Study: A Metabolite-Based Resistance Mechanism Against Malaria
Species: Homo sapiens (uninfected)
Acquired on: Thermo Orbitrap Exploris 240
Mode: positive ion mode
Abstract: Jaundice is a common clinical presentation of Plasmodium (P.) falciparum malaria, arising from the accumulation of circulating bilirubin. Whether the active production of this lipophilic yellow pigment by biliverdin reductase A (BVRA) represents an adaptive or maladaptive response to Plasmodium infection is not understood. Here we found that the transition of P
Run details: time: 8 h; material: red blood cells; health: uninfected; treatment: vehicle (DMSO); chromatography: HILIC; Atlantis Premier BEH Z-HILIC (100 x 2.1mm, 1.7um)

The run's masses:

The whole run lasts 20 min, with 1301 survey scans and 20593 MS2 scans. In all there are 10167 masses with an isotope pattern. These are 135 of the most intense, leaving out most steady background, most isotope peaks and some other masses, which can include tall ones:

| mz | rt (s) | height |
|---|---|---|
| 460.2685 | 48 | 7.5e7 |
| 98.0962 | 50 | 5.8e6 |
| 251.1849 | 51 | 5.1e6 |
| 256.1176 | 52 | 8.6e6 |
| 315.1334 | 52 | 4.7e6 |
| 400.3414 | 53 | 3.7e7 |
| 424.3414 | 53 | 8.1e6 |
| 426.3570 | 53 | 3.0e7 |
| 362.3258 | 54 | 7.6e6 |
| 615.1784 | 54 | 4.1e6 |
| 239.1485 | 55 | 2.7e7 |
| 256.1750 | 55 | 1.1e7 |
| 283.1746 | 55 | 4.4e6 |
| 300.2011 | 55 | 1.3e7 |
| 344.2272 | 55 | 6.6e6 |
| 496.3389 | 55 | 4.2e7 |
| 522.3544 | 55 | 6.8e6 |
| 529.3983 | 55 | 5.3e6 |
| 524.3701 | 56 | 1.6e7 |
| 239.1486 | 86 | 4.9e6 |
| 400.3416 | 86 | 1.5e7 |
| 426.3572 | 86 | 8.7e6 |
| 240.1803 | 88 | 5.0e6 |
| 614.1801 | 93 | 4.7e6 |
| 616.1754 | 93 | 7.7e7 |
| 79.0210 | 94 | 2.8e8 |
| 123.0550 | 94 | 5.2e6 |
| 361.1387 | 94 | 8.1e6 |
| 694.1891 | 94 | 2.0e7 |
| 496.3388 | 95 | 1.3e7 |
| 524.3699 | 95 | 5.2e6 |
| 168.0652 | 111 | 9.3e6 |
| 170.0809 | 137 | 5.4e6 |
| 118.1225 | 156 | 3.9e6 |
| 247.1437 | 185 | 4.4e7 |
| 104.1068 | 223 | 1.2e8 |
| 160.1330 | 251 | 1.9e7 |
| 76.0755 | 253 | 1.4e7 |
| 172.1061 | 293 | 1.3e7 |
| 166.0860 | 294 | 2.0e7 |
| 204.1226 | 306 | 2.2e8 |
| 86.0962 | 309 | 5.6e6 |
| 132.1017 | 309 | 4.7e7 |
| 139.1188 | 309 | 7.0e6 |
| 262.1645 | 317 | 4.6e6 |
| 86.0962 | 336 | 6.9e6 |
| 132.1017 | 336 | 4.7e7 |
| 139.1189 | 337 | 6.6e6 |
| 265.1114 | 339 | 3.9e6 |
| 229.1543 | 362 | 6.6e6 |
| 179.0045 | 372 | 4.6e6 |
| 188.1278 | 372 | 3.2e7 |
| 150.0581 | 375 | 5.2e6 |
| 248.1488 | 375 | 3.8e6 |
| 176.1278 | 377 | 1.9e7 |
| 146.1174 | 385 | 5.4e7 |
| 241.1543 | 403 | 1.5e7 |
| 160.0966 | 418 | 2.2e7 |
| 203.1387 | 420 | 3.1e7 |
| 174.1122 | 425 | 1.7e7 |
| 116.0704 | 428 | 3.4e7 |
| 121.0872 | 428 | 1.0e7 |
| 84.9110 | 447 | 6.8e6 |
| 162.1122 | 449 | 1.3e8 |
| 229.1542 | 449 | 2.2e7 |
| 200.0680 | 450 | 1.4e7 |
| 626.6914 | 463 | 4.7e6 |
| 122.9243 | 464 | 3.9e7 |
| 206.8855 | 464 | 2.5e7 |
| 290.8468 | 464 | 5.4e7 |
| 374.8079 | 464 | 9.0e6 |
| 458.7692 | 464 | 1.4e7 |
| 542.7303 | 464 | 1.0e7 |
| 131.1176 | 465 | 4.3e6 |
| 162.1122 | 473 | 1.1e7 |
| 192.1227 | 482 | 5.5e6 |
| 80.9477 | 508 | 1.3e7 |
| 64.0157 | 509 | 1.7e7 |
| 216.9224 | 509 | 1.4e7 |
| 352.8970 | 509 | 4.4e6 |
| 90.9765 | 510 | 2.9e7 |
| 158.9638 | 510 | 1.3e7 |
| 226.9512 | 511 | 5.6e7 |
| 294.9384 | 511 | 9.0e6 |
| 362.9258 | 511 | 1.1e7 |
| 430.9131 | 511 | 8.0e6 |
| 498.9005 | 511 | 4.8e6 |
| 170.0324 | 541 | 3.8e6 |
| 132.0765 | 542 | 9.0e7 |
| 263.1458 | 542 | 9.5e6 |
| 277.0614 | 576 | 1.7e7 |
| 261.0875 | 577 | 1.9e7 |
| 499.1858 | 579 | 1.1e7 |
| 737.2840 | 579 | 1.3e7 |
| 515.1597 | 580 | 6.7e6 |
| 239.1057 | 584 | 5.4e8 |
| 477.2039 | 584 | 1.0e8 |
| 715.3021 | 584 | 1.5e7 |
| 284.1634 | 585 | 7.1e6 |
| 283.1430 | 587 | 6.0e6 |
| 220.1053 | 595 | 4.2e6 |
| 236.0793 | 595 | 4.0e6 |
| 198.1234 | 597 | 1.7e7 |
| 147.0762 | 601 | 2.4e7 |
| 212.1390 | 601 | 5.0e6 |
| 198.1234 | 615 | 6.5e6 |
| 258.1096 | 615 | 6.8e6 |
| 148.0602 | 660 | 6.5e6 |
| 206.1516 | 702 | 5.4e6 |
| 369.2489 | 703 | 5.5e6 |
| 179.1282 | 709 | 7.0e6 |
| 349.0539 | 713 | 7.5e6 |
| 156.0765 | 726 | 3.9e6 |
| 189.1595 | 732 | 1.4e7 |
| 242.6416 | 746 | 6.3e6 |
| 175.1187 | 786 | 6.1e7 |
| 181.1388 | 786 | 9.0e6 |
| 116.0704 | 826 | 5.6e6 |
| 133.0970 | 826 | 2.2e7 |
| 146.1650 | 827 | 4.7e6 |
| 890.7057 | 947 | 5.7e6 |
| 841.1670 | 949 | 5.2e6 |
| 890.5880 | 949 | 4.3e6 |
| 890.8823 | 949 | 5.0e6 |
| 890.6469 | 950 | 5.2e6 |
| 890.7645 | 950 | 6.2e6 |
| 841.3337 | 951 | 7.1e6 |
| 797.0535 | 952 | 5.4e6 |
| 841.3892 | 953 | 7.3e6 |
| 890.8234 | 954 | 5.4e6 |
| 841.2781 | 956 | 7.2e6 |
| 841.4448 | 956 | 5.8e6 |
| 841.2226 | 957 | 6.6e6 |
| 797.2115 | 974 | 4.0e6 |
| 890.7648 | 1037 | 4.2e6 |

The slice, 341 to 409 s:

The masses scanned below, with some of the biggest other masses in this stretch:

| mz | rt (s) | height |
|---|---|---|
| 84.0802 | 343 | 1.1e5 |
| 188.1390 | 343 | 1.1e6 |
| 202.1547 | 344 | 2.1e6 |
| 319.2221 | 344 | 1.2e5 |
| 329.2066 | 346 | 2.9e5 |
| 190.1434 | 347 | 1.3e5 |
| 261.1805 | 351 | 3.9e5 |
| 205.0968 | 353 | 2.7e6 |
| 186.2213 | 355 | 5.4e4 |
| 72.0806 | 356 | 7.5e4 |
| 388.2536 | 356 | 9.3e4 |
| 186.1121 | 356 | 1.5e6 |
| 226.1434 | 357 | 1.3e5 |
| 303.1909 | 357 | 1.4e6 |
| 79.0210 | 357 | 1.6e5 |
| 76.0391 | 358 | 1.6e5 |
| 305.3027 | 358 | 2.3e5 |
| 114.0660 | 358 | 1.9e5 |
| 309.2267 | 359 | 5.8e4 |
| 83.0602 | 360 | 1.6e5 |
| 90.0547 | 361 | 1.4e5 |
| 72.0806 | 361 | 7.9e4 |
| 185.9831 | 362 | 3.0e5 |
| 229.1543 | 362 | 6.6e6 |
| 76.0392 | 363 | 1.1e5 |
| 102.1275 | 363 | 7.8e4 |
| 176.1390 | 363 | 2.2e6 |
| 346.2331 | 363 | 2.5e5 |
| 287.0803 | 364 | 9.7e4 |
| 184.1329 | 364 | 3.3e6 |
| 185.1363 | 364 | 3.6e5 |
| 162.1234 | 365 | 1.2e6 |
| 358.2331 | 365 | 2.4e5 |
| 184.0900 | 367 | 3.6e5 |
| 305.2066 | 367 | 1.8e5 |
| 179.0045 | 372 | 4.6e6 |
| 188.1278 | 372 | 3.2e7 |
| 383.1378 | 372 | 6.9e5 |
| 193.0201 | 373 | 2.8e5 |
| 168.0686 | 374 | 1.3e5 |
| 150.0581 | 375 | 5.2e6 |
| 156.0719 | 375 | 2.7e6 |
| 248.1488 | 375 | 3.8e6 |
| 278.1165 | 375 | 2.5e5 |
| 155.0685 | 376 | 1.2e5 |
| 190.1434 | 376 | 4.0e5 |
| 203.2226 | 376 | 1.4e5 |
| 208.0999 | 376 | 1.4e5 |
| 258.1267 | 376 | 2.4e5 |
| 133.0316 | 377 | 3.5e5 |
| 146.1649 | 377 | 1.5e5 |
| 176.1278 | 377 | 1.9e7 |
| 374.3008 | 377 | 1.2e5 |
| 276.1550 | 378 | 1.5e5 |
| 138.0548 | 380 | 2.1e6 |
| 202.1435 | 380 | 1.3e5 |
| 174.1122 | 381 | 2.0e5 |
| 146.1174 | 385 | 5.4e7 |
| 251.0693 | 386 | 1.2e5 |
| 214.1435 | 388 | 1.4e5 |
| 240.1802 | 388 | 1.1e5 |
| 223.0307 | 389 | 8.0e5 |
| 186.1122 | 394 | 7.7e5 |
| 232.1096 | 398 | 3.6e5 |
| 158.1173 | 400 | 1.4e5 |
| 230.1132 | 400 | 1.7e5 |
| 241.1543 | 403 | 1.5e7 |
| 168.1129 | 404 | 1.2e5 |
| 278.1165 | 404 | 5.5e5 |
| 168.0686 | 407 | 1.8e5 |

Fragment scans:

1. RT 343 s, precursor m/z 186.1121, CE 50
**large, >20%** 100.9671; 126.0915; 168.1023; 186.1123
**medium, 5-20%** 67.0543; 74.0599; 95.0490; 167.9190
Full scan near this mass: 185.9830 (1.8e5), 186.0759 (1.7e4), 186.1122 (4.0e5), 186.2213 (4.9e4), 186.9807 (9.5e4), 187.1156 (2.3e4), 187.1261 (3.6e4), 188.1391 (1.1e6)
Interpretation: C9H16NO3+; most likely C9H15NO3 as [M+H]+. No structure assigned.
Annotated peaks: 67.0543: C5H7+; 74.0599: C3H8NO+; 95.0490: C6H7O+ (loss of C3H9NO2); 126.0915: C7H12NO+ (loss of C2H4O2); 168.1023: C9H14NO2+ (loss of H2O); 186.1123: precursor
Chance of each structure for C9H15NO3 [M+H]+: Ecgonine, CN1C2CCC1C(C(=O)O)C(O)C2: 0.31; something else: 0.69

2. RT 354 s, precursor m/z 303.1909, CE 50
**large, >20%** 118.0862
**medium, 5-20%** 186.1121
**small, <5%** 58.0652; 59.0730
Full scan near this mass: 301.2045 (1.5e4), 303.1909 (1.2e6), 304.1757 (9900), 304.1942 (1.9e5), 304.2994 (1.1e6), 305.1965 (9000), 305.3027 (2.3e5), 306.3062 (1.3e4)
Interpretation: The ion is C14H27N2O5+.
Annotated peaks: 118.0862: C5H12NO2+; 186.1121: C9H16NO3+

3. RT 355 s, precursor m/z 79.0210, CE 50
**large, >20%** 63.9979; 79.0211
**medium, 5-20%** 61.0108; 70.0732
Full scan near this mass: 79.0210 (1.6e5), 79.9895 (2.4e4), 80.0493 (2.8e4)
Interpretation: C2H7OS+; most likely C2H6OS as [M+H]+. No structure assigned.
Annotated peaks: 61.0108: C2H5S+ (loss of H2O); 79.0211: precursor
Chance of each structure for C2H6OS [M+H]+: Dimethyl sulfoxide, C[S+](C)[O-]: 0.10; 1-sulfanylethanol, CC(O)S: 0.05; 2-Mercaptoethanol, OCCS: 0.04; something else: 0.81

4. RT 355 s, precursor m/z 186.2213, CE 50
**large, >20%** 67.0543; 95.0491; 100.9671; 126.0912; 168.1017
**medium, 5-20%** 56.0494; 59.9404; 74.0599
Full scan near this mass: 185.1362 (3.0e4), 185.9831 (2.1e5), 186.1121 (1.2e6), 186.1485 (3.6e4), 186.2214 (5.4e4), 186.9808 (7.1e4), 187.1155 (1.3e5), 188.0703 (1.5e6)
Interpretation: Best ion formula, uncertain: C12H28N+. This scan alone may not settle the call. The spectrum may be mixed.

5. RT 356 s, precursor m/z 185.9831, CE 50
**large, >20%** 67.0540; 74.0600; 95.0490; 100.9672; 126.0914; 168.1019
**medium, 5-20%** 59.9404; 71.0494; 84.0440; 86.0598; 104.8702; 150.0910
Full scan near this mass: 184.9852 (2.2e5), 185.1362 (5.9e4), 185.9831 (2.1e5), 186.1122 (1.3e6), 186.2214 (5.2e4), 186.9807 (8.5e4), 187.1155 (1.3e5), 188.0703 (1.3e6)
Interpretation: Reads as inorganic or metal-containing ion. This scan alone may not settle the call. The spectrum may be mixed.

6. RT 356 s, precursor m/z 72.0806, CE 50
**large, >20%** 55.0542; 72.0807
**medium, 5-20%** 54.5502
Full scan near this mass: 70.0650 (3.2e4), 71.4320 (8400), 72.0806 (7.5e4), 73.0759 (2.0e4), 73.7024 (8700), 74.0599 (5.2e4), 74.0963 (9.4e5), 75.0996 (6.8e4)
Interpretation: The ion is C4H10N+. This scan alone may not settle the call.
Annotated peaks: 55.0542: C4H7+ (loss of NH3); 72.0807: precursor

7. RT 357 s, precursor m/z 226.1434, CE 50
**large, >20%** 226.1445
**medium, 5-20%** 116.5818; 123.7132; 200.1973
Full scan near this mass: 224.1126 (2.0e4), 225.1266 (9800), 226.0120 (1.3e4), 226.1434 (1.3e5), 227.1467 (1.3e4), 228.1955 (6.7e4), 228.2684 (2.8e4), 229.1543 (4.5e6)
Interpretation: Best ion formula, uncertain: C12H20NO3+. This scan alone may not settle the call.

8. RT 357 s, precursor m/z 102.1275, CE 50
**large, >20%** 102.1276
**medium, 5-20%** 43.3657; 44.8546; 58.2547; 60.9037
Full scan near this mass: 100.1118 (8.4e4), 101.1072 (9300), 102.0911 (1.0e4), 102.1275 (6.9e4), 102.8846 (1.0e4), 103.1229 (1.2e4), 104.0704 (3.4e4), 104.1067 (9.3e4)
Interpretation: The ion is C6H16N+. This scan alone may not settle the call.

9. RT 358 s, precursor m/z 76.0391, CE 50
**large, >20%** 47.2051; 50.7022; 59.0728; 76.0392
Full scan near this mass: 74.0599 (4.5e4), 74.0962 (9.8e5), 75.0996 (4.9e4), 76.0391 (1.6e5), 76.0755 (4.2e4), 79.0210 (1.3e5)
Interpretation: The ion is C2H6NO2+. This scan alone may not settle the call.

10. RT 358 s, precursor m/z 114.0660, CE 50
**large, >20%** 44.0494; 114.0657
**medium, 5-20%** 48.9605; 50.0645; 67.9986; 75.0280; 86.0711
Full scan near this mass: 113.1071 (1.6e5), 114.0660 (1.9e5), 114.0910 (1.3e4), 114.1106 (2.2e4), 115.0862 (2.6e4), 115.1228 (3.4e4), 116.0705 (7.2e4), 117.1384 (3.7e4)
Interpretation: C4H8N3O+; most likely C4H7N3O as [M+H]+. No structure assigned.
Annotated peaks: 44.0494: C2H6N+ (loss of C2H2N2O); 86.0711: C3H8N3+ (loss of CO); 114.0657: precursor

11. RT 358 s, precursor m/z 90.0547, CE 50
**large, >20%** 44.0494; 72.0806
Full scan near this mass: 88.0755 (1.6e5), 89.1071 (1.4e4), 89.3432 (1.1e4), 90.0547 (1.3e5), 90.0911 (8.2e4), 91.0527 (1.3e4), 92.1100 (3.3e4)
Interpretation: Tentatively Alanine, CC(N)C(=O)O (C3H7NO2, [M+H]+). Class: Carboxylic acids and derivatives.
Annotated peaks: 44.0494: C2H6N+ (loss of CH2O2)
Chance of each structure for C3H7NO2 [M+H]+: Alanine, CC(N)C(=O)O: 0.50; Sarcosine, CNCC(=O)O: 0.13; something else: 0.37

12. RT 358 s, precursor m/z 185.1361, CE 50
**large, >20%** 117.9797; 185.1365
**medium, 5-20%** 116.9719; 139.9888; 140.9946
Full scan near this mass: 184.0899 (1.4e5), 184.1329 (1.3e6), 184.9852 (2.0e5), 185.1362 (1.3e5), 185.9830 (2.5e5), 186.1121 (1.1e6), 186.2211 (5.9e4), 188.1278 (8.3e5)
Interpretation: Best ion formula, uncertain: C10H18NO2+. What was isolated is the M+1 isotope of that ion. The spectrum may be mixed.

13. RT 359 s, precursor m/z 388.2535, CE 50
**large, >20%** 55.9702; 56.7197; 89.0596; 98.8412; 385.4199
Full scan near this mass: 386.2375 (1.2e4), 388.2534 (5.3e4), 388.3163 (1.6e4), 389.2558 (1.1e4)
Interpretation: [M+NH4]+ of C16H34O9, probably Octaethylene glycol, OCCOCCOCCOCCOCCOCCOCCOCCO. Much of the strong signal is not assigned to this ion.

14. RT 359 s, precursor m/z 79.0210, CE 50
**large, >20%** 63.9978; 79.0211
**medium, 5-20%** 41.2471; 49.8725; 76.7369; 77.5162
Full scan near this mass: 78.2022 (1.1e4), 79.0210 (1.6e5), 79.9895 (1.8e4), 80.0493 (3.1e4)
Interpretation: The ion is C2H7OS+. This scan alone may not settle the call.

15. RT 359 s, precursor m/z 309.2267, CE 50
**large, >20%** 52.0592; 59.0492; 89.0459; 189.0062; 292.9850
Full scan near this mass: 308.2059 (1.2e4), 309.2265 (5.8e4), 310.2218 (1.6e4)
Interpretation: [M+H]+ of C15H32O6; a weak lead is PPG (5), CC(O)COC(C)COC(C)COC(C)COC(C)CO or something close to it.

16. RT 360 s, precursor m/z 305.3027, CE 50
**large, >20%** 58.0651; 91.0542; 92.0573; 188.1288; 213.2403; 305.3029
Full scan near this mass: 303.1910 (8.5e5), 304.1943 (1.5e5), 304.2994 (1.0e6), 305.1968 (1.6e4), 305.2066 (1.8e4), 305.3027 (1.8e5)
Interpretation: The ion is C21H38N+. Class: Benzene and substituted derivatives. What was isolated is the M+1 isotope of that ion.

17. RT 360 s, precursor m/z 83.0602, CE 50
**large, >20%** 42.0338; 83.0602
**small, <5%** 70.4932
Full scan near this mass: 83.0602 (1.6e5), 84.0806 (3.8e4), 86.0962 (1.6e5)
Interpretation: The ion is C4H7N2+. This scan alone may not settle the call.
Annotated peaks: 42.0338: C2H4N+ (loss of C2H3N); 83.0602: precursor

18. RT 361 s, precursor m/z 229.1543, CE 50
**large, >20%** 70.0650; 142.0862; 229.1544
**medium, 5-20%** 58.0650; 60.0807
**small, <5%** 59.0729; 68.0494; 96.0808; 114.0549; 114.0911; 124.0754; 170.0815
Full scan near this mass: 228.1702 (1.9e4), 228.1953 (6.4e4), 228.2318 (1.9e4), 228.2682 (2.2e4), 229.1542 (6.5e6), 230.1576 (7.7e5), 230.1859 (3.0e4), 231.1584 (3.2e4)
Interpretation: The ion is C11H21N2O3+. Class: Carboxylic acids and derivatives.
Annotated peaks: 58.0650: C3H8N+; 60.0807: C3H10N+; 70.0650: C4H8N+; 114.0549: C5H8NO2+; 114.0911: C6H12NO+; 124.0754: C7H10NO+; 142.0862: C7H12NO2+ (loss of C4H9NO); 229.1544: precursor

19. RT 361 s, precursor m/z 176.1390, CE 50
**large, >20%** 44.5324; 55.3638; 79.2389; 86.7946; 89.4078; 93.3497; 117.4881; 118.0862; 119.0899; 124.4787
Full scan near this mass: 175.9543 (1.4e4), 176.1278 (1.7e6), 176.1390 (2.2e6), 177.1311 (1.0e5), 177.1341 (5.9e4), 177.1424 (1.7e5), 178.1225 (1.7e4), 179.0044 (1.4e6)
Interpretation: Best ion formula, uncertain: C7H18N3O2+. Much of the strong signal is not assigned to this ion.

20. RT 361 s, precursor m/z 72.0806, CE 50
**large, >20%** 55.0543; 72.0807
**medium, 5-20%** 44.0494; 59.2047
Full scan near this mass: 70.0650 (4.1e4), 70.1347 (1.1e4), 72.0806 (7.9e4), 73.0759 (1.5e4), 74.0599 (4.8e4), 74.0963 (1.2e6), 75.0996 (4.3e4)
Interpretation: C4H10N+; most likely C4H9N as [M+H]+. No structure assigned.
Annotated peaks: 44.0494: C2H6N+ (loss of C2H4); 55.0543: C4H7+ (loss of NH3); 72.0807: precursor
Chance of each structure for C4H9N [M+H]+: Pyrrolidine, C1CCNC1: 0.34; butan-1-imine, CCCC=N: 0.03; something else: 0.63

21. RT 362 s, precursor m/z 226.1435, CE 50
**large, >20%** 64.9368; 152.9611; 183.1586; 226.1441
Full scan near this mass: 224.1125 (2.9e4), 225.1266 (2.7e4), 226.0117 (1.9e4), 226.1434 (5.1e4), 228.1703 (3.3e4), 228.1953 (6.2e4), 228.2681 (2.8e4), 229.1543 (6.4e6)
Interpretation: Best ion formula, uncertain: C12H20NO3+.

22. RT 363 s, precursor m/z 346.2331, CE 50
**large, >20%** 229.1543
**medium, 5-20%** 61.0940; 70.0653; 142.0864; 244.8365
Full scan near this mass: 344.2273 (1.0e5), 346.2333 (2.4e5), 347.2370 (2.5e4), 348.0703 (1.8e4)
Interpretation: The ion is C16H32N3O5+. Class: Carboxylic acids and derivatives.
Annotated peaks: 70.0653: C4H8N+; 142.0864: C7H12NO2+; 229.1543: C11H21N2O3+

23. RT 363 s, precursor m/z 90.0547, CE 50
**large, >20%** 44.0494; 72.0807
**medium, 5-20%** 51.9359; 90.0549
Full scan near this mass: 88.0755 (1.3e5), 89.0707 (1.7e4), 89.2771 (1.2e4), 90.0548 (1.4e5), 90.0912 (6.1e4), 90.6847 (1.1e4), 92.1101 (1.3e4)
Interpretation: C3H8NO2+; most likely C3H7NO2 as [M+H]+. No structure assigned.
Annotated peaks: 44.0494: C2H6N+ (loss of CH2O2); 90.0549: precursor
Chance of each structure for C3H7NO2 [M+H]+: beta-Alanine, NCCC(=O)O: 0.14; Alanine, CC(N)C(=O)O: 0.04; Sarcosine, CNCC(=O)O: 0.04; something else: 0.78

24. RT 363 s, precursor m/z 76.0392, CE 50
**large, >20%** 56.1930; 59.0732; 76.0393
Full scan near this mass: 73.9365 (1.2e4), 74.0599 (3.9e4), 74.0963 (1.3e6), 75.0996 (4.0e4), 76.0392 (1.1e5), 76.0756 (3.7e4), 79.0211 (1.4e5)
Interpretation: The ion is C2H6NO2+. This scan alone may not settle the call. Much of the strong signal is not assigned to this ion.

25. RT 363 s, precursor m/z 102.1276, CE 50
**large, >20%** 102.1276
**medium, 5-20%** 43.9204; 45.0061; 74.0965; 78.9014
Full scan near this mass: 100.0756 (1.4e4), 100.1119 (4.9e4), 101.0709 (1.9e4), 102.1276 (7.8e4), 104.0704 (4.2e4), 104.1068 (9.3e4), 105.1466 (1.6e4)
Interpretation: C6H16N+; most likely C6H15N as [M+H]+. No structure assigned.

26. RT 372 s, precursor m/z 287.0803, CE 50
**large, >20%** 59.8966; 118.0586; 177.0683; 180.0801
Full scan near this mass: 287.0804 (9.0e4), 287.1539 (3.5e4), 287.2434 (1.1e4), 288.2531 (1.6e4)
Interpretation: Best ion formula, uncertain: C9H21O6P2+. This scan alone may not settle the call. Much of the strong signal is not assigned to this ion.

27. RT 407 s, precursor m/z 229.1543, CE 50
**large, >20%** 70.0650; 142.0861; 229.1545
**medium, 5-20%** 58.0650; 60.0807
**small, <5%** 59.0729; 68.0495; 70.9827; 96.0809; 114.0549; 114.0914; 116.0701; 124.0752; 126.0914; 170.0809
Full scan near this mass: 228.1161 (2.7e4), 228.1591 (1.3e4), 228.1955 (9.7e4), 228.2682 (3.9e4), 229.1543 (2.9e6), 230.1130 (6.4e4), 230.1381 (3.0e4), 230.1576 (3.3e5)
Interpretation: Tentatively Tmap, CC(C(=O)N1CCCC1C(=O)[O-])[N+](C)(C)C (C11H21N2O3, [M]+). Class: Carboxylic acids and derivatives.
Annotated peaks: 58.0650: C3H8N+; 60.0807: C3H10N+; 70.0650: C4H8N+; 96.0809: C6H10N+; 114.0549: C5H8NO2+; 114.0914: C6H12NO+; 124.0752: C7H10NO+; 142.0861: C7H12NO2+ (loss of C4H9NO); 229.1545: precursor
Chance of each structure for C11H20N2O3 [M]+: Tmap, CC(C(=O)N1CCCC1C(=O)[O-])[N+](C)(C)C: 0.70; something else: 0.30

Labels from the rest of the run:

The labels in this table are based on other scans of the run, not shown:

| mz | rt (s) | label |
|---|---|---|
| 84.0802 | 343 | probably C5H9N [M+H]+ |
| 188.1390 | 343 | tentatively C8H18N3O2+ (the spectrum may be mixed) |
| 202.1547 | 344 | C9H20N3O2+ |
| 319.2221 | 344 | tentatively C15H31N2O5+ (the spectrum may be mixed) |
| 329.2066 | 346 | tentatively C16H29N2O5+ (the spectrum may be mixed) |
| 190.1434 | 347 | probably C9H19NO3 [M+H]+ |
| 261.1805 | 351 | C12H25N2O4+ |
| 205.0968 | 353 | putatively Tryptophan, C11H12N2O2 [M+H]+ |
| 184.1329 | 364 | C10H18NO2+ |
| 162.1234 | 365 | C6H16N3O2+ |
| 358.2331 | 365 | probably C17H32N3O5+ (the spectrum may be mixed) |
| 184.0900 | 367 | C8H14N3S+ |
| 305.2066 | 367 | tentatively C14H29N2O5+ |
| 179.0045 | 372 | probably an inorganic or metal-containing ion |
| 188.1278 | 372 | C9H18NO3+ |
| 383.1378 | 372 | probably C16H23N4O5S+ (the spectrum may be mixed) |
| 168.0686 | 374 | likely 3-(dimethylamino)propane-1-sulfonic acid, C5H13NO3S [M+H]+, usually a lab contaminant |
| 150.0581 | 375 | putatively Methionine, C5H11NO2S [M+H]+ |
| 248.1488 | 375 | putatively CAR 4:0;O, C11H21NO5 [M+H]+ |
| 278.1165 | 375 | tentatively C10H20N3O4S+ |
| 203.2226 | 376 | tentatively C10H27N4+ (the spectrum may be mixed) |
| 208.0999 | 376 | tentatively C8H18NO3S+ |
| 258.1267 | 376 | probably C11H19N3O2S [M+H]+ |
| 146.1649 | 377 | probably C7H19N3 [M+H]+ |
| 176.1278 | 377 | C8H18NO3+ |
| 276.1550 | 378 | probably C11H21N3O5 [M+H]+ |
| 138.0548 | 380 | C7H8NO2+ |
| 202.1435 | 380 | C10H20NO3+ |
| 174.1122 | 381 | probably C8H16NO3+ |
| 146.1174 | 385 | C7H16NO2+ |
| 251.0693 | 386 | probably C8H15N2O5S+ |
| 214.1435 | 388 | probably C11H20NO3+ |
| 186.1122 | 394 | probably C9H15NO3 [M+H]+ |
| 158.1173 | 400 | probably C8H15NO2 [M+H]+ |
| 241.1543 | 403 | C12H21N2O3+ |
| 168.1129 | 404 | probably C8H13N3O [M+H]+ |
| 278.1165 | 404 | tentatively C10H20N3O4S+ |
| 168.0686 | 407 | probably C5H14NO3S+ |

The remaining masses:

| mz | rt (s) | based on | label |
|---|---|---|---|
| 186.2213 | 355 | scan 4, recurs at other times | tentatively C12H28N+ (the spectrum may be mixed) (perhaps background, or a peak's tail) |
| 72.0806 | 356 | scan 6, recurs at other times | probably C4H10N+ (perhaps background, or a peak's tail) |
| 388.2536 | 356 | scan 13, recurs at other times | likely Octaethylene glycol, C16H34O9 [M+NH4]+ (the spectrum may be mixed), usually a lab contaminant (perhaps background, or a peak's tail) |
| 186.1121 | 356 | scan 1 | probably C9H15NO3 [M+H]+ |
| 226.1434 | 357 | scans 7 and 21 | tentatively C12H20NO3+ |
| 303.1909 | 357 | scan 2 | C14H27N2O5+ |
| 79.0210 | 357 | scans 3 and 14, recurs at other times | probably C2H6OS [M+H]+ (perhaps background, or a peak's tail) |
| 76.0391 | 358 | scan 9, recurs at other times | probably C2H6NO2+ (perhaps background, or a peak's tail) |
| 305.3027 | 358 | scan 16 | perhaps an isotope peak of C21H38N+ |
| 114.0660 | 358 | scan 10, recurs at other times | probably C4H7N3O [M+H]+ (perhaps background, or a peak's tail) |
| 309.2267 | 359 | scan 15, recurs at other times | tentatively PPG (5) or an isomer, C15H32O6 [M+H]+, usually a lab contaminant (perhaps background, or a peak's tail) |
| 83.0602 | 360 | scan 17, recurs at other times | probably C4H7N2+ (perhaps background, or a peak's tail) |
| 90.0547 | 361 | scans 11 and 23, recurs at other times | tentatively Alanine, C3H7NO2 [M+H]+ (perhaps background, or a peak's tail) |
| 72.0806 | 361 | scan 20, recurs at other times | probably C4H9N [M+H]+ (perhaps background, or a peak's tail) |
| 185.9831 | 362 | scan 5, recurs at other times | probably an inorganic or metal-containing ion (perhaps background, or a peak's tail) |
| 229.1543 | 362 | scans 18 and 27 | tentatively Tmap, C11H21N2O3 [M]+ |
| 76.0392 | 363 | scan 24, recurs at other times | probably C2H6NO2+ (the spectrum may be mixed) (perhaps background, or a peak's tail) |
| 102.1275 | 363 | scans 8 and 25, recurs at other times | probably C6H15N [M+H]+ (perhaps background, or a peak's tail) |
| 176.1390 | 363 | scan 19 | tentatively C7H18N3O2+ (the spectrum may be mixed) |
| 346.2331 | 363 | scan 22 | C16H32N3O5+ |
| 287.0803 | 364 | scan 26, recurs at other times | tentatively C9H21O6P2+ (the spectrum may be mixed) (perhaps background, or a peak's tail) |
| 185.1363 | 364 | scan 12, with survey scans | probably an isotope peak of 184.1329 |
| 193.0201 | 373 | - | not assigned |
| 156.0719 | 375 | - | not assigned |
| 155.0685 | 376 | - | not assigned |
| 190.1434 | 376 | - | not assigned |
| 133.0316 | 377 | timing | probably [M+H-NH3]+ of the molecule that gives 150.0581 (putatively Methionine) |
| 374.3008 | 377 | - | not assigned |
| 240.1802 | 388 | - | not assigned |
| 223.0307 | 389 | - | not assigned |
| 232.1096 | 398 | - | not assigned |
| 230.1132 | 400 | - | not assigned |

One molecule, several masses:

- At 375 s, 2 masses probably come from one molecule, putatively Methionine (C5H11NO2S): 150.0581 [M+H]+ and 133.0316 [M+H-NH3]+.